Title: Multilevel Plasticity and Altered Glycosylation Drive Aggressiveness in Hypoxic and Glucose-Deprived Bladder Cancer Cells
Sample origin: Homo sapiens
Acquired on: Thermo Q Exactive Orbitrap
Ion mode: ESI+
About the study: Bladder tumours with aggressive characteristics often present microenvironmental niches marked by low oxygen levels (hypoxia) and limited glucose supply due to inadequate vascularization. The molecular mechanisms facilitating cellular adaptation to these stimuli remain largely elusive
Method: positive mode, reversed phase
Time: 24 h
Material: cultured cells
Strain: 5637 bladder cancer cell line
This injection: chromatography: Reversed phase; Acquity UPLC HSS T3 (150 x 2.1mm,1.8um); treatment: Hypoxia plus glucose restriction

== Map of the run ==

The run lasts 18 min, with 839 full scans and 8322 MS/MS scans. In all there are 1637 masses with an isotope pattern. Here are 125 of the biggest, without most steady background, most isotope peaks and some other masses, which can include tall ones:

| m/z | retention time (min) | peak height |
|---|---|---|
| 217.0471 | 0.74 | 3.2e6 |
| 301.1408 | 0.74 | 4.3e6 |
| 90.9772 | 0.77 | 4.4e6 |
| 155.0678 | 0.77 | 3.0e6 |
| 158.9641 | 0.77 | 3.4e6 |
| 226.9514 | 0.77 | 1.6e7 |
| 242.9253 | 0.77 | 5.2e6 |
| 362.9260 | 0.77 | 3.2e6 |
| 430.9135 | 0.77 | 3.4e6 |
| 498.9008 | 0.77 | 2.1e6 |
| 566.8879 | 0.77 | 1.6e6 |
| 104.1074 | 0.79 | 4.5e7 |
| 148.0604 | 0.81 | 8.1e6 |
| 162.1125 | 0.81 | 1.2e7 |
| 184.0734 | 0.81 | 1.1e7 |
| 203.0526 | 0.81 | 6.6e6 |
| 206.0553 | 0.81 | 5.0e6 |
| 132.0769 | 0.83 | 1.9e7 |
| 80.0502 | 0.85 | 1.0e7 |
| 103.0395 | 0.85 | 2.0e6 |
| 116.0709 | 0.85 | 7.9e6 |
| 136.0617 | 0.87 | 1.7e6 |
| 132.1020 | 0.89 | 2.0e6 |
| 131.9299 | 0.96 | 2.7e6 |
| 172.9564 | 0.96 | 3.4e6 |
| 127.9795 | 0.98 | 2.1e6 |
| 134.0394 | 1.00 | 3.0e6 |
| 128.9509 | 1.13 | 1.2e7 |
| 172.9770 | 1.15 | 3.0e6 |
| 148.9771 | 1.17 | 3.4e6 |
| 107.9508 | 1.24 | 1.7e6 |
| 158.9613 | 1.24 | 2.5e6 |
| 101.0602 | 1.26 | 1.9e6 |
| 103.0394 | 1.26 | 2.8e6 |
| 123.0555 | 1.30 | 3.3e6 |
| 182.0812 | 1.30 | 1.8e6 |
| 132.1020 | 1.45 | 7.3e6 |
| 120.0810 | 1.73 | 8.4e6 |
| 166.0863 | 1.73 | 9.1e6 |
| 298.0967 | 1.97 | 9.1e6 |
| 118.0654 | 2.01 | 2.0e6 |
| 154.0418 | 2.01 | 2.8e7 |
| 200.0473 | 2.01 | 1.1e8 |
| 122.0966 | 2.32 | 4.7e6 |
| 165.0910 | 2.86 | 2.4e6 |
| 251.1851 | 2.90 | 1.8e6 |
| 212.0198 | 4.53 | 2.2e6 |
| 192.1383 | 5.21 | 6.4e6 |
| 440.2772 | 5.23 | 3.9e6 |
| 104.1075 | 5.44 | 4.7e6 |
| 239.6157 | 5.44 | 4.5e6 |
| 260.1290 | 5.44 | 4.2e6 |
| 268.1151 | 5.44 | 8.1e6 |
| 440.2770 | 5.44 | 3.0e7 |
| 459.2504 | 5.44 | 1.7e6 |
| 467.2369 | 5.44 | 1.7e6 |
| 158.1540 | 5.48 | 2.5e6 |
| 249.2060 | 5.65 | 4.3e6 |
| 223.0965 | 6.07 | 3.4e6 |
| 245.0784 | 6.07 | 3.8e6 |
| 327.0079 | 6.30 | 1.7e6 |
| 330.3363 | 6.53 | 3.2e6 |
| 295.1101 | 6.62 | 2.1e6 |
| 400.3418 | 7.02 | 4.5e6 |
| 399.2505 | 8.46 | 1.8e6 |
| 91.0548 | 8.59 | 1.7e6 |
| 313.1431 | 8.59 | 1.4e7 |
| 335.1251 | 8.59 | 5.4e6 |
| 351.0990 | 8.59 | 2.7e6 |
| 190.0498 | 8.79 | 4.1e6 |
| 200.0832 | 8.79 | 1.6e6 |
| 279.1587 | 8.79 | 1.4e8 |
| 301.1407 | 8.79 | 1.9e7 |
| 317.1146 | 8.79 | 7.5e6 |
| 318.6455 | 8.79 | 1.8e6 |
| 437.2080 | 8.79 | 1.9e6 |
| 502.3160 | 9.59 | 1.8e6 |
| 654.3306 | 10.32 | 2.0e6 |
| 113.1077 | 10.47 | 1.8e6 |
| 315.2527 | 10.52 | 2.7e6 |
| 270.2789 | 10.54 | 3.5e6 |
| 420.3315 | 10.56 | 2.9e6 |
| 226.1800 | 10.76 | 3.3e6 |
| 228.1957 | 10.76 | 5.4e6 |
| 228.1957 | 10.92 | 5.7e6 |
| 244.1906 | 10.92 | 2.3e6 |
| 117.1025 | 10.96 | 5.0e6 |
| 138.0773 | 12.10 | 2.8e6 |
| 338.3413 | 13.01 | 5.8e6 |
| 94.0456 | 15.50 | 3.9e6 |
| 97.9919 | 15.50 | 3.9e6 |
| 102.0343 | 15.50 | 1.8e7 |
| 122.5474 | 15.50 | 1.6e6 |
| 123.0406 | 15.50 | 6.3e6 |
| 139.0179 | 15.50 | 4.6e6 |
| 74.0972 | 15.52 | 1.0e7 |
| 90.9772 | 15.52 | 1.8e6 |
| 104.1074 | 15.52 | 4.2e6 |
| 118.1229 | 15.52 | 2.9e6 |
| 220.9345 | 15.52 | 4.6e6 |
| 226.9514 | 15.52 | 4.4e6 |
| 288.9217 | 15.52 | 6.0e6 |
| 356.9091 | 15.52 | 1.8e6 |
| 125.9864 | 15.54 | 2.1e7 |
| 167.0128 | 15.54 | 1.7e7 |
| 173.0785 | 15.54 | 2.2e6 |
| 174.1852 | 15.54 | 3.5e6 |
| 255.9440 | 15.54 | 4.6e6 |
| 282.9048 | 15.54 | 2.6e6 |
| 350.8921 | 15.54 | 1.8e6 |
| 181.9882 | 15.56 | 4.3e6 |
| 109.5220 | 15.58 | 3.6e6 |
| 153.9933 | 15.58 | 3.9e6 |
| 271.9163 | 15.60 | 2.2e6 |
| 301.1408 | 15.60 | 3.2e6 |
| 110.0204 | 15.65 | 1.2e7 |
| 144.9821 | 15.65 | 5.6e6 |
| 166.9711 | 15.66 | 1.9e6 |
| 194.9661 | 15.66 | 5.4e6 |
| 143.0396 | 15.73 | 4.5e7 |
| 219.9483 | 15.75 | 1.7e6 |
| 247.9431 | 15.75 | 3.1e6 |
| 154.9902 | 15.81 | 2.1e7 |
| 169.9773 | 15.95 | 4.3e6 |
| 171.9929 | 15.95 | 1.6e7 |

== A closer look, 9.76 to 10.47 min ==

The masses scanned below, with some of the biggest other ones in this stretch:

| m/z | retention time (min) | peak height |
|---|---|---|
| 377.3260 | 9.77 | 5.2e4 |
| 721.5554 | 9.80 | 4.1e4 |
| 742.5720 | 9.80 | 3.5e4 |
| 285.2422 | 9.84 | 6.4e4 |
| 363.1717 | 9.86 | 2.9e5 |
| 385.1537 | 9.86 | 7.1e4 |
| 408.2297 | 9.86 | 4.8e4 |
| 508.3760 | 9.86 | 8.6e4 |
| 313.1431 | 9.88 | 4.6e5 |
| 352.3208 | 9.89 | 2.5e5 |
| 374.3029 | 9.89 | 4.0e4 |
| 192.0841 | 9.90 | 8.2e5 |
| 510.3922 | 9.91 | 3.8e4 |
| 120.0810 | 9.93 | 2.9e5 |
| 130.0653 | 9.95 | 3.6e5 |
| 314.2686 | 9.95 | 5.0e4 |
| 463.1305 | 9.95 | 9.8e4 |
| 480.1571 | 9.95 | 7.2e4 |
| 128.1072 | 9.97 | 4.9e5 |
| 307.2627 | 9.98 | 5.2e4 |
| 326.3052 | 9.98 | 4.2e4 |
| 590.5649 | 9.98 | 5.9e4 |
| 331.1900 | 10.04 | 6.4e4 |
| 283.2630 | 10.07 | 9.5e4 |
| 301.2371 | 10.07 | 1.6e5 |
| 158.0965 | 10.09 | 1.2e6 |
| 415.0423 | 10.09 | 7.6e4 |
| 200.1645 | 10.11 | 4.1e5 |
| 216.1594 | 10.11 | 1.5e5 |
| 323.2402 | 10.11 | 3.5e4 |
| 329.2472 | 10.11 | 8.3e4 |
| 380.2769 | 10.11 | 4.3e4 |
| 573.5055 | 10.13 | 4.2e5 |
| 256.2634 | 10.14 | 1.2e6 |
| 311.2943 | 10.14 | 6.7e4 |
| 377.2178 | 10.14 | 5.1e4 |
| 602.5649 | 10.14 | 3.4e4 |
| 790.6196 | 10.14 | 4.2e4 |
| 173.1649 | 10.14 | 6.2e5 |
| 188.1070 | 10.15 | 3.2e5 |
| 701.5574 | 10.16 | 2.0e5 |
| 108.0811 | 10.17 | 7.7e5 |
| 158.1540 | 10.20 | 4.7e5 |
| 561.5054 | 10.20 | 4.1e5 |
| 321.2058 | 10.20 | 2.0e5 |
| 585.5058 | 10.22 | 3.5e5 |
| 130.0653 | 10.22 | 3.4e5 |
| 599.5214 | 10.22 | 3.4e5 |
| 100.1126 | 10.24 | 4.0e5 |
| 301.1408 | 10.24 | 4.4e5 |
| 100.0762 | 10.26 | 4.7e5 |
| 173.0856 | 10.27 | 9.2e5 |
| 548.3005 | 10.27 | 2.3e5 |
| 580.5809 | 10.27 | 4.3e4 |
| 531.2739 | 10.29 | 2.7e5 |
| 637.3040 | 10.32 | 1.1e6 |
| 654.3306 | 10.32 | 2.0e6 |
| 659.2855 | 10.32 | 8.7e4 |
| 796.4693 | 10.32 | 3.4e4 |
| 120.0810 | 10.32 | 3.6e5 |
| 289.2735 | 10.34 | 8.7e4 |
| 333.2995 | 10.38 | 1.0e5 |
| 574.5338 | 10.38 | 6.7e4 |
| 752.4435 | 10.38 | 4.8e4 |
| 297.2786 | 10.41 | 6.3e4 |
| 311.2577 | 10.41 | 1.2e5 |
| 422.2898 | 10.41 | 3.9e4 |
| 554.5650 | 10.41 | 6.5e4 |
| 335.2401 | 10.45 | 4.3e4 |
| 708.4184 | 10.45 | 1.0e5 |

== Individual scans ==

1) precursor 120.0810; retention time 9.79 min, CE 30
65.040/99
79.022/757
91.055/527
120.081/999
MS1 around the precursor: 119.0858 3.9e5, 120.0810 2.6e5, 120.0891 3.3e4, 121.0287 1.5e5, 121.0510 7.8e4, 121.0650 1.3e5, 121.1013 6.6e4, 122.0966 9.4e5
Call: The ion is C8H10N+.

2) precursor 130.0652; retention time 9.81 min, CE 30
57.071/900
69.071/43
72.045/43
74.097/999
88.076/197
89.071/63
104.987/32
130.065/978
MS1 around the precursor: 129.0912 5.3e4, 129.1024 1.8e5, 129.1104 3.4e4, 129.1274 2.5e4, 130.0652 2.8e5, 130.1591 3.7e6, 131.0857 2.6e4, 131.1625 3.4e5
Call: Small ions: 57.071 C4H9+. No formula scored well. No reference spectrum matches. The spectrum may be mixed.

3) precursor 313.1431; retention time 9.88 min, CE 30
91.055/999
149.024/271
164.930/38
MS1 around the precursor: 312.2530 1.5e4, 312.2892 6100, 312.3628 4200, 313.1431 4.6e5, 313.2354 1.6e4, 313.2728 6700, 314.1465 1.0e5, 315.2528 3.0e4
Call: [M+H]+ of C19H20O4; a weak lead is Benzyl butyl phthalate, CCCCOC(=O)c1ccccc1C(=O)OCc1ccccc1 or something close to it. Estimated probability 0.66. Likely class: Benzene and substituted derivatives.
Peak formulas, by exact mass:
- 91.055: C7H7+
- 149.024: C8H5O3+ (C11H16O lost)

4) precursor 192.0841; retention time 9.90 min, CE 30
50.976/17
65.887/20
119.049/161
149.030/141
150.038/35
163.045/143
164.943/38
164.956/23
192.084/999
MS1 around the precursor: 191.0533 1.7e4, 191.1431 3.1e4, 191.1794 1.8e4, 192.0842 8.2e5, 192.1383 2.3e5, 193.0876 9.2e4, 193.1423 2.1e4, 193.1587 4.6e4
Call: Ion formula probably C11H14NS+. The call may need more than this one scan. Estimated probability 0.84.
Peak formulas, by exact mass:
- 149.030: C8H7NS+•
- 150.038: C8H8NS+ (C3H6 lost)
- 163.045: C9H9NS+•
- 192.084: C11H14NS+ precursor

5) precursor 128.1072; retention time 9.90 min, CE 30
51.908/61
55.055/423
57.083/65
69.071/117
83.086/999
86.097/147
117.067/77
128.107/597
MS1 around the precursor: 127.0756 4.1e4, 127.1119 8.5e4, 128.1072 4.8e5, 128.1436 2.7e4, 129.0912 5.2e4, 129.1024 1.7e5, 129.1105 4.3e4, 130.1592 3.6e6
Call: Tentatively N-Cyclohexylformamide, O=CNC1CCCCC1 (C7H13NO, [M+H]+). Estimated probability 0.54.
Peak formulas, by exact mass:
- 55.055: C4H7+ (C3H7NO lost)
- 69.071: C5H9+ (C2H5NO lost)
- 83.086: C6H11+ (CH3NO lost)
- 86.097: C5H12N+ (C2H2O lost)
- 128.107: C7H14NO+ precursor
Possible structures for C7H13NO [M+H]+ (probability):
- 54% N-Cyclohexylformamide, O=CNC1CCCCC1
- 4% Cyclohexanecarboxamide, NC(=O)C1CCCCC1
- 42% none of these

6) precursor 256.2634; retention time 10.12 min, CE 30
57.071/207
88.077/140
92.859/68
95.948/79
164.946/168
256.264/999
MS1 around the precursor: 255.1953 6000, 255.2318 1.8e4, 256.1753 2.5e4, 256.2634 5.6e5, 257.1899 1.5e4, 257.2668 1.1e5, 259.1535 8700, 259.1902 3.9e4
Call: The ion is C16H34NO+. Estimated probability 0.91.
Peak formulas, by exact mass:
- 57.071: C4H9+ (C12H25NO lost)
- 88.077: C4H10NO+ (C12H24 lost)
- 256.264: C16H34NO+ precursor
Possible structures for C16H33NO [M+H]+ (probability):
- 47% 4-Dodecylmorpholine, CCCCCCCCCCCCN1CCOCC1
- 4% 4-dodecan-6-ylmorpholine, CCCCCCC(CCCCC)N1CCOCC1
- 49% none of these

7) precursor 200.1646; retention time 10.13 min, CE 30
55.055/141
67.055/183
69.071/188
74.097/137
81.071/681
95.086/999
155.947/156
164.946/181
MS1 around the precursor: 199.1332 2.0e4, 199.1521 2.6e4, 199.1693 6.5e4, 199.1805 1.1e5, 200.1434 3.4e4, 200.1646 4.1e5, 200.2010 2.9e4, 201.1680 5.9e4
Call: The ion is C11H22NO2+. Estimated probability 1.00.
Peak formulas, by exact mass:
- 55.055: C4H7+ (C7H15NO2 lost)
- 67.055: C5H7+ (C6H15NO2 lost)
- 69.071: C5H9+ (C6H13NO2 lost)
- 81.071: C6H9+ (C5H13NO2 lost)
- 95.086: C7H11+ (C4H11NO2 lost)

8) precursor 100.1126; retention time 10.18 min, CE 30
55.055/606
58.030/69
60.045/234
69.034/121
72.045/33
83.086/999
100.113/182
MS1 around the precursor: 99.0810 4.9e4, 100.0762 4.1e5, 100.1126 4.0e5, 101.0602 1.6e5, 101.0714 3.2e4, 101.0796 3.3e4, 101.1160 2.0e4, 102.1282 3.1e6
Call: The ion is C6H14N+. Estimated probability 1.00. Likely class: Organonitrogen compounds.
Peak formulas, by exact mass:
- 55.055: C4H7+ (C2H7N lost)
- 83.086: C6H11+ (NH3 lost)
- 100.113: C6H14N+ precursor

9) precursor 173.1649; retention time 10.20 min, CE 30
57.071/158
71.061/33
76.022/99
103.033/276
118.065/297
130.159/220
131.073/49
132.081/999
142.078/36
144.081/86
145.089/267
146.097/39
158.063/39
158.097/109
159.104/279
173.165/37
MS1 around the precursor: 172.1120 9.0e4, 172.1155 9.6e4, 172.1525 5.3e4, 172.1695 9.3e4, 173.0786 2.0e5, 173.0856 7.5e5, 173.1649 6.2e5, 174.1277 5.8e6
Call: Ion formula probably C9H21N2O+. The call may need more than this one scan. Much of the strong signal is not assigned to this ion. The spectrum may be mixed.

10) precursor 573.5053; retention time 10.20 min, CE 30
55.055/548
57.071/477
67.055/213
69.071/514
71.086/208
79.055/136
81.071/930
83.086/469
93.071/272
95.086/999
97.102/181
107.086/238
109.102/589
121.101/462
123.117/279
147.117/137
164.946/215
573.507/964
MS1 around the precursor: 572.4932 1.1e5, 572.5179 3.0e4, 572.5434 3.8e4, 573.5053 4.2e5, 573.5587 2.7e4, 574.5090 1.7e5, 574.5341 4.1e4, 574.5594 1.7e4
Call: Small ions: 147.117 C11H15+, 123.117 C9H15+, 121.101 C9H13+, 109.102 C8H13+, 107.086 C8H11+, 97.102 C7H13+, 95.086 C7H11+, 93.071 C7H9+, 83.086 C6H11+, 81.071 C6H9+, 79.055 C6H7+, 71.086 C5H11+, 69.071 C5H9+, 67.055 C5H7+, 57.071 C4H9+, 55.055 C4H7+. Tentative formulas, best first: C41H65O+, score 0.41. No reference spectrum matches.

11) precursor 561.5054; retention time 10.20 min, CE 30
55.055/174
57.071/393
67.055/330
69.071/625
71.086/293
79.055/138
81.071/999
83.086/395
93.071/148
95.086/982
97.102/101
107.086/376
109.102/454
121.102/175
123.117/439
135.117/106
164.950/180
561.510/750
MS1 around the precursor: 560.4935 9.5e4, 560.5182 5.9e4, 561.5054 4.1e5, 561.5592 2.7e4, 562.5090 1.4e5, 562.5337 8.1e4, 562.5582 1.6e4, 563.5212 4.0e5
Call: Small ions: 135.117 C10H15+, 123.117 C9H15+, 121.102 C9H13+, 109.102 C8H13+, 107.086 C8H11+, 97.102 C7H13+, 95.086 C7H11+, 93.071 C7H9+, 83.086 C6H11+, 81.071 C6H9+, 79.055 C6H7+, 71.086 C5H11+, 69.071 C5H9+, 67.055 C5H7+, 57.071 C4H9+, 55.055 C4H7+. Tentative formulas, best first: C40H65O+, score 0.42. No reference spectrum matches.

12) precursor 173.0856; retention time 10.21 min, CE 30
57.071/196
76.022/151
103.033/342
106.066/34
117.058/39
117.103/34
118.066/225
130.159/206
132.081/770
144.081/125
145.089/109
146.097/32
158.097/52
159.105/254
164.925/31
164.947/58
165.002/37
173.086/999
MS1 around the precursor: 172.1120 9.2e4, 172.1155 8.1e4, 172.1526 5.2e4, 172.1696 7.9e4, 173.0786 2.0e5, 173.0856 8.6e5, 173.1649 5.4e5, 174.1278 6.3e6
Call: Ion formula probably C6H13N4S+.

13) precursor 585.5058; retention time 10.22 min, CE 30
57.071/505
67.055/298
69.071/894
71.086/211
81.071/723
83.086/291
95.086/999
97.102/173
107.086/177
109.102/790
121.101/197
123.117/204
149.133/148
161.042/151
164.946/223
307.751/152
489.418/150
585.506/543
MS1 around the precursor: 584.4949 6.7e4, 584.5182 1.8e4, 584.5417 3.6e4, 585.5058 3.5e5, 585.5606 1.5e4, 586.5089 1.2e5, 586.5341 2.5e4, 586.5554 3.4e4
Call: Small ions: 149.133 C11H17+, 123.117 C9H15+, 121.101 C9H13+, 109.102 C8H13+, 107.086 C8H11+, 97.102 C7H13+, 95.086 C7H11+, 83.086 C6H11+, 81.071 C6H9+, 71.086 C5H11+, 69.071 C5H9+, 67.055 C5H7+, 57.071 C4H9+. No formula scored well. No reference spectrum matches.

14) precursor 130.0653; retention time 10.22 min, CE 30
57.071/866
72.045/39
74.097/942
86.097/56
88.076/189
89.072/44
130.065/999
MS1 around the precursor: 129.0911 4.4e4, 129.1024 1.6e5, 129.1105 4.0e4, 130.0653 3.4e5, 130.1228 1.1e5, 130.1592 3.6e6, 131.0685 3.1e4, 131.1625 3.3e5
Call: Small ions: 57.071 C4H9+. No formula scored well. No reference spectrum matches. The spectrum may be mixed.

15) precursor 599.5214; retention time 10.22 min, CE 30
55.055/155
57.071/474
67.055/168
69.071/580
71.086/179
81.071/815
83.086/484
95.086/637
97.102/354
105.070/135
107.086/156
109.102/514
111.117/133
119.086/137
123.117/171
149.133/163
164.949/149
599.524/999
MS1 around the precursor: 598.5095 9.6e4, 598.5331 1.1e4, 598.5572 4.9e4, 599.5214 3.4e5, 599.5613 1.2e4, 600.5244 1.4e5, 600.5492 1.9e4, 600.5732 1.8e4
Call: Small ions: 149.133 C11H17+, 123.117 C9H15+, 119.086 C9H11+, 111.117 C8H15+, 109.102 C8H13+, 107.086 C8H11+, 105.070 C8H9+, 97.102 C7H13+, 95.086 C7H11+, 83.086 C6H11+, 81.071 C6H9+, 71.086 C5H11+, 69.071 C5H9+, 67.055 C5H7+, 57.071 C4H9+, 55.055 C4H7+. Tentative formulas, best first: C36H71O6+, score 0.33. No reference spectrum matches.

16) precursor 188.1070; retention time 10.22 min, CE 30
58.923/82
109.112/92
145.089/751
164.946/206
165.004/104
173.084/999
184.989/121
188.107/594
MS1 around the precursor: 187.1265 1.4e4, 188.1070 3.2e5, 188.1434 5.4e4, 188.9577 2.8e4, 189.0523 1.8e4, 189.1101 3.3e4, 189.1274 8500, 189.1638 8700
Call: The ion is C12H14NO+. Estimated probability 0.97.
Peak formulas, by exact mass:
- 145.089: C10H11N+•
- 173.084: C11H11NO+•
- 188.107: C12H14NO+ precursor

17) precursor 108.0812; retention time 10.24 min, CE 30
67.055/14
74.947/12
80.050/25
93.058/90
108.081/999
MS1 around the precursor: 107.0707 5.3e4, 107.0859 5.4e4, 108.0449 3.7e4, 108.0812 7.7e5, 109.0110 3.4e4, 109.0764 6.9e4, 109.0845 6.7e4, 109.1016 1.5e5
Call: Likely formula C7H9N ([M+H]+, ion C7H10N+). Estimated probability 0.88.
Peak formulas, by exact mass:
- 67.055: C5H7+ (C2H3N lost)
- 80.050: C5H6N+ (C2H4 lost)
- 93.058: C6H7N+•
- 108.081: C7H10N+ precursor
Possible structures for C7H9N [M+H]+ (probability):
- 37% 3-ethylpyridine, CCc1cccnc1
- 6% N-Methylaniline, CNc1ccccc1
- 5% 4-Methylaniline, Cc1ccc(N)cc1
- 52% none of these

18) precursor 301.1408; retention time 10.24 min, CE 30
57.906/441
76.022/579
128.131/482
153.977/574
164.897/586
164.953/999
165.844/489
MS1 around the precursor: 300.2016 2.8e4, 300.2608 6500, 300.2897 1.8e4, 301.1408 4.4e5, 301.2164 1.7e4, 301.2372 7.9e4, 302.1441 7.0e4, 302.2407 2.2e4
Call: Ion formula probably C16H22NaO4+. This scan alone may not settle the call. Much of the strong signal is not assigned to this ion.

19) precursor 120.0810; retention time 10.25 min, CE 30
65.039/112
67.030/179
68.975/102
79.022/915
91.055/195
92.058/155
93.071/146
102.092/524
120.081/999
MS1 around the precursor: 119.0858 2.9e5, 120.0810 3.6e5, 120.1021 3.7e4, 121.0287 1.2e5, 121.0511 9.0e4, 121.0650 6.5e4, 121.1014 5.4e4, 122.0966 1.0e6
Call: The ion is C8H10N+. This scan alone may not settle the call. Much of the strong signal is not assigned to this ion.

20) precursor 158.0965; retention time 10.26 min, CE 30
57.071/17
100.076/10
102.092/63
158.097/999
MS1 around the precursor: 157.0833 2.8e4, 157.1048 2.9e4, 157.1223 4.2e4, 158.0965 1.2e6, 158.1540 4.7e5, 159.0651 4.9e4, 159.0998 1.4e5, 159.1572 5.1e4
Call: Ion formula probably C11H12N+. This scan alone may not settle the call.

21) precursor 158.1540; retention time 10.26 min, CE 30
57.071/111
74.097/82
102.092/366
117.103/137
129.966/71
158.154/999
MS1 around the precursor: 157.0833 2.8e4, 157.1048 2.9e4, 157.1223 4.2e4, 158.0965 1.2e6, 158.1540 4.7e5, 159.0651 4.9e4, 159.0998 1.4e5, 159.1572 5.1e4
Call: Likely formula C9H19NO ([M+H]+, ion C9H20NO+). Estimated probability 0.86. The spectrum may be mixed.
Peak formulas, by exact mass:
- 57.071: C4H9+ (C5H11NO lost)
- 74.097: C4H12N+ (C5H8O lost)
- 102.092: C5H12NO+ (C4H8 lost)
- 158.154: C9H20NO+ precursor
Possible structures for C9H19NO [M+H]+ (probability):
- 14% N,N-dibutylformamide, CCCCN(C=O)CCCC
- 86% none of these

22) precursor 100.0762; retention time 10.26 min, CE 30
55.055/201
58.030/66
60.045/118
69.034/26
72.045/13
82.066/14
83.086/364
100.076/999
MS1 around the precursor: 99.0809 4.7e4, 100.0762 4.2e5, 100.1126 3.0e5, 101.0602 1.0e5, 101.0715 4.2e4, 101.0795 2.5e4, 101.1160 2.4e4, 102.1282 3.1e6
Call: Ion formula probably C5H10NO+. Estimated probability 0.88.
Peak formulas, by exact mass:
- 55.055: C4H7+ (CH3NO lost)
- 58.030: C2H4NO+ (C3H6 lost)
- 60.045: C2H6NO+ (C3H4 lost)
- 69.034: C4H5O+ (CH5N lost)
- 100.076: C5H10NO+ precursor
Possible structures for C5H9NO [M+H]+ (probability):
- 10% alpha-Valerolactam, CCCC1NC1=O
- 90% none of these

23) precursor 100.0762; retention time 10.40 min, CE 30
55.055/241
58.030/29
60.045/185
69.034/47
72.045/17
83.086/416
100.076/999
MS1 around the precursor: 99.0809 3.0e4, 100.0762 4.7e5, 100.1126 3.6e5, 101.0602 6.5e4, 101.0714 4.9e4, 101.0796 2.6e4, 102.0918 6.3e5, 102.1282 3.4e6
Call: Ion formula probably C5H10NO+. Estimated probability 0.88.
Peak formulas, by exact mass:
- 55.055: C4H7+ (CH3NO lost)
- 58.030: C2H4NO+ (C3H6 lost)
- 60.045: C2H6NO+ (C3H4 lost)
- 69.034: C4H5O+ (CH5N lost)
- 72.045: C3H6NO+ (C2H4 lost)
- 100.076: C5H10NO+ precursor

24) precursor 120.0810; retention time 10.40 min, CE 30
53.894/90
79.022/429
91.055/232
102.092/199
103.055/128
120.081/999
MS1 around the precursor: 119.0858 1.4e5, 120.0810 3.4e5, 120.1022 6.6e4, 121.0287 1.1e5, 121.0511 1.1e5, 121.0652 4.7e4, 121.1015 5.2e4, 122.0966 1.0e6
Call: Ion formula probably C8H10N+. The call may need more than this one scan.

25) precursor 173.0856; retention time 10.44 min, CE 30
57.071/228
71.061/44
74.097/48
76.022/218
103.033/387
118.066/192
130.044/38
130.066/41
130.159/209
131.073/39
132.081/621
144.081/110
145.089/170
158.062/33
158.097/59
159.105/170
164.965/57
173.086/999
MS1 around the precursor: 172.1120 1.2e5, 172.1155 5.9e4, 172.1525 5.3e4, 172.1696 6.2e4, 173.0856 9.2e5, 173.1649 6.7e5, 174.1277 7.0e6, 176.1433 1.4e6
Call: Ion formula probably C6H13N4S+.

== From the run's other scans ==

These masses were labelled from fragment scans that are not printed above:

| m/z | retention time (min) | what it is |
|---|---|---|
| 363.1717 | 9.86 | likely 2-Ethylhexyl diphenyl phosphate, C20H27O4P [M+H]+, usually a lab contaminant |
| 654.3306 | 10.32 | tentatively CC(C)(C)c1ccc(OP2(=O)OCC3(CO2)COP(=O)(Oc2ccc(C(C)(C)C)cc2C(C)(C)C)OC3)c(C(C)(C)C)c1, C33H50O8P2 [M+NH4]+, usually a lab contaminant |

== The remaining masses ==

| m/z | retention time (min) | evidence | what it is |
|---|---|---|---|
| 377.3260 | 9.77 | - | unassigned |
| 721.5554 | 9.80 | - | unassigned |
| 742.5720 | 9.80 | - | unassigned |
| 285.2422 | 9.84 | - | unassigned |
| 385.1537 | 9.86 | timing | probably [M+Na]+ of the molecule that gives 363.1717 (likely 2-Ethylhexyl diphenyl phosphate), usually a lab contaminant |
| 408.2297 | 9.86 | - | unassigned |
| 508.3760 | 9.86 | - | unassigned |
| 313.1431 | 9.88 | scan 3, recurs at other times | tentatively Benzyl butyl phthalate or an isomer, C19H20O4 [M+H]+, usually a lab contaminant (perhaps background, or a peak's tail) |
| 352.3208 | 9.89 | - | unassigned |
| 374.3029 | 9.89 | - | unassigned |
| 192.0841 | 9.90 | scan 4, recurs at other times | tentatively C11H14NS+ (perhaps background, or a peak's tail) |
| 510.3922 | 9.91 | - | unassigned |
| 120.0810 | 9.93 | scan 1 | probably C8H10N+ |
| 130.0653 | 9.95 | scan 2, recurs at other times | unassigned (perhaps background, or a peak's tail) |
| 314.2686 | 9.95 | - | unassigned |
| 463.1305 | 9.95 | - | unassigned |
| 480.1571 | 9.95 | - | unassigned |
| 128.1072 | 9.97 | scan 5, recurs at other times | tentatively N-Cyclohexylformamide, C7H13NO [M+H]+ (perhaps background, or a peak's tail) |
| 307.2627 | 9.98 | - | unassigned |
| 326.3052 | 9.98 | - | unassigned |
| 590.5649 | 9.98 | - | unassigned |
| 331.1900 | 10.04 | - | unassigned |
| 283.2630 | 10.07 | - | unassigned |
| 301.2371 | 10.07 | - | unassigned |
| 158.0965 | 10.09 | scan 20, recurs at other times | tentatively C11H12N+ (perhaps background, or a peak's tail) |
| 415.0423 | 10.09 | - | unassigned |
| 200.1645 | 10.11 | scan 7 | C11H22NO2+ |
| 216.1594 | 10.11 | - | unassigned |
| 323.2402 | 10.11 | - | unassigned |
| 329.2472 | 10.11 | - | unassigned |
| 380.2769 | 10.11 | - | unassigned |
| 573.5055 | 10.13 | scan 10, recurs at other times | unassigned (perhaps background, or a peak's tail) |
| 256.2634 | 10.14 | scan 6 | C16H34NO+ |
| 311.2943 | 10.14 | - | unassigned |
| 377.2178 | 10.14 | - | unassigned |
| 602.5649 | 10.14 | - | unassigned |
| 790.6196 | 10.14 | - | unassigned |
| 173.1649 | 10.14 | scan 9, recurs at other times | tentatively C9H21N2O+ (the spectrum may be mixed) (perhaps background, or a peak's tail) |
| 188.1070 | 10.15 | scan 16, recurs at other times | C12H14NO+ (perhaps background, or a peak's tail) |
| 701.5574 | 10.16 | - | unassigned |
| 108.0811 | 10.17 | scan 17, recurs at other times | probably C7H9N [M+H]+ (perhaps background, or a peak's tail) |
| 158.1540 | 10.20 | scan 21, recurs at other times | probably C9H19NO [M+H]+ (the spectrum may be mixed) (perhaps background, or a peak's tail) |
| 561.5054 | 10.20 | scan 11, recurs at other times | unassigned (perhaps background, or a peak's tail) |
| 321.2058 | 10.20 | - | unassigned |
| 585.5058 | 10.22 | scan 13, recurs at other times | unassigned (perhaps background, or a peak's tail) |
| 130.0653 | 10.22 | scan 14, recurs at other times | unassigned (perhaps background, or a peak's tail) |
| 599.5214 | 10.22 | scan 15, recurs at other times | unassigned (perhaps background, or a peak's tail) |
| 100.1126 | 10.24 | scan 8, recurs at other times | C6H14N+ (perhaps background, or a peak's tail) |
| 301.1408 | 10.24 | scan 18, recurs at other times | tentatively C16H22NaO4+ (the spectrum may be mixed) (perhaps background, or a peak's tail) |
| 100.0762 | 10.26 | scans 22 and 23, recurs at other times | tentatively C5H10NO+ (perhaps background, or a peak's tail) |
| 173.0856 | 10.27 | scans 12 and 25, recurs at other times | tentatively C6H13N4S+ (perhaps background, or a peak's tail) |
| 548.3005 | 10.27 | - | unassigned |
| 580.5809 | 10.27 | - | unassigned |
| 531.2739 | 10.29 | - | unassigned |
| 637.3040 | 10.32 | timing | probably [M+H]+ of the molecule that gives 654.3306 (C33H50O8P2), usually a lab contaminant |
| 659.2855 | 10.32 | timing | probably [M+Na]+ of the molecule that gives 654.3306 (C33H50O8P2), usually a lab contaminant |
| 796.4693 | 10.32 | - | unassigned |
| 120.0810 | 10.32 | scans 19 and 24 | probably C8H10N+ (the spectrum may be mixed) |
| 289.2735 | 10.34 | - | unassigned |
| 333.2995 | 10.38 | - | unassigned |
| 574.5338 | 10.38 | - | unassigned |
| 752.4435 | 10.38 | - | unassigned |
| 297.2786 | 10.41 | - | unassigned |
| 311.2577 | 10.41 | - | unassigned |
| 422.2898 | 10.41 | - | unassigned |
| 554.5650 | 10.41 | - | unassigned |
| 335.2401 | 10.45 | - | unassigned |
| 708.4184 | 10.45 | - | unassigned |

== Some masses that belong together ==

- At 9.86 min, 2 masses probably come from one molecule, likely 2-Ethylhexyl diphenyl phosphate (C20H27O4P), usually a lab contaminant: 363.1717 [M+H]+ and 385.1537 [M+Na]+.
- At 10.32 min, 3 masses probably come from one molecule, tentatively CC(C)(C)c1ccc(OP2(=O)OCC3(CO2)COP(=O)(Oc2ccc(C(C)(C)C)cc2C(C)(C)C)OC3)c(C(C)(C)C)c1 (C33H50O8P2), usually a lab contaminant: 654.3306 [M+NH4]+, 637.3040 [M+H]+ and 659.2855 [M+Na]+.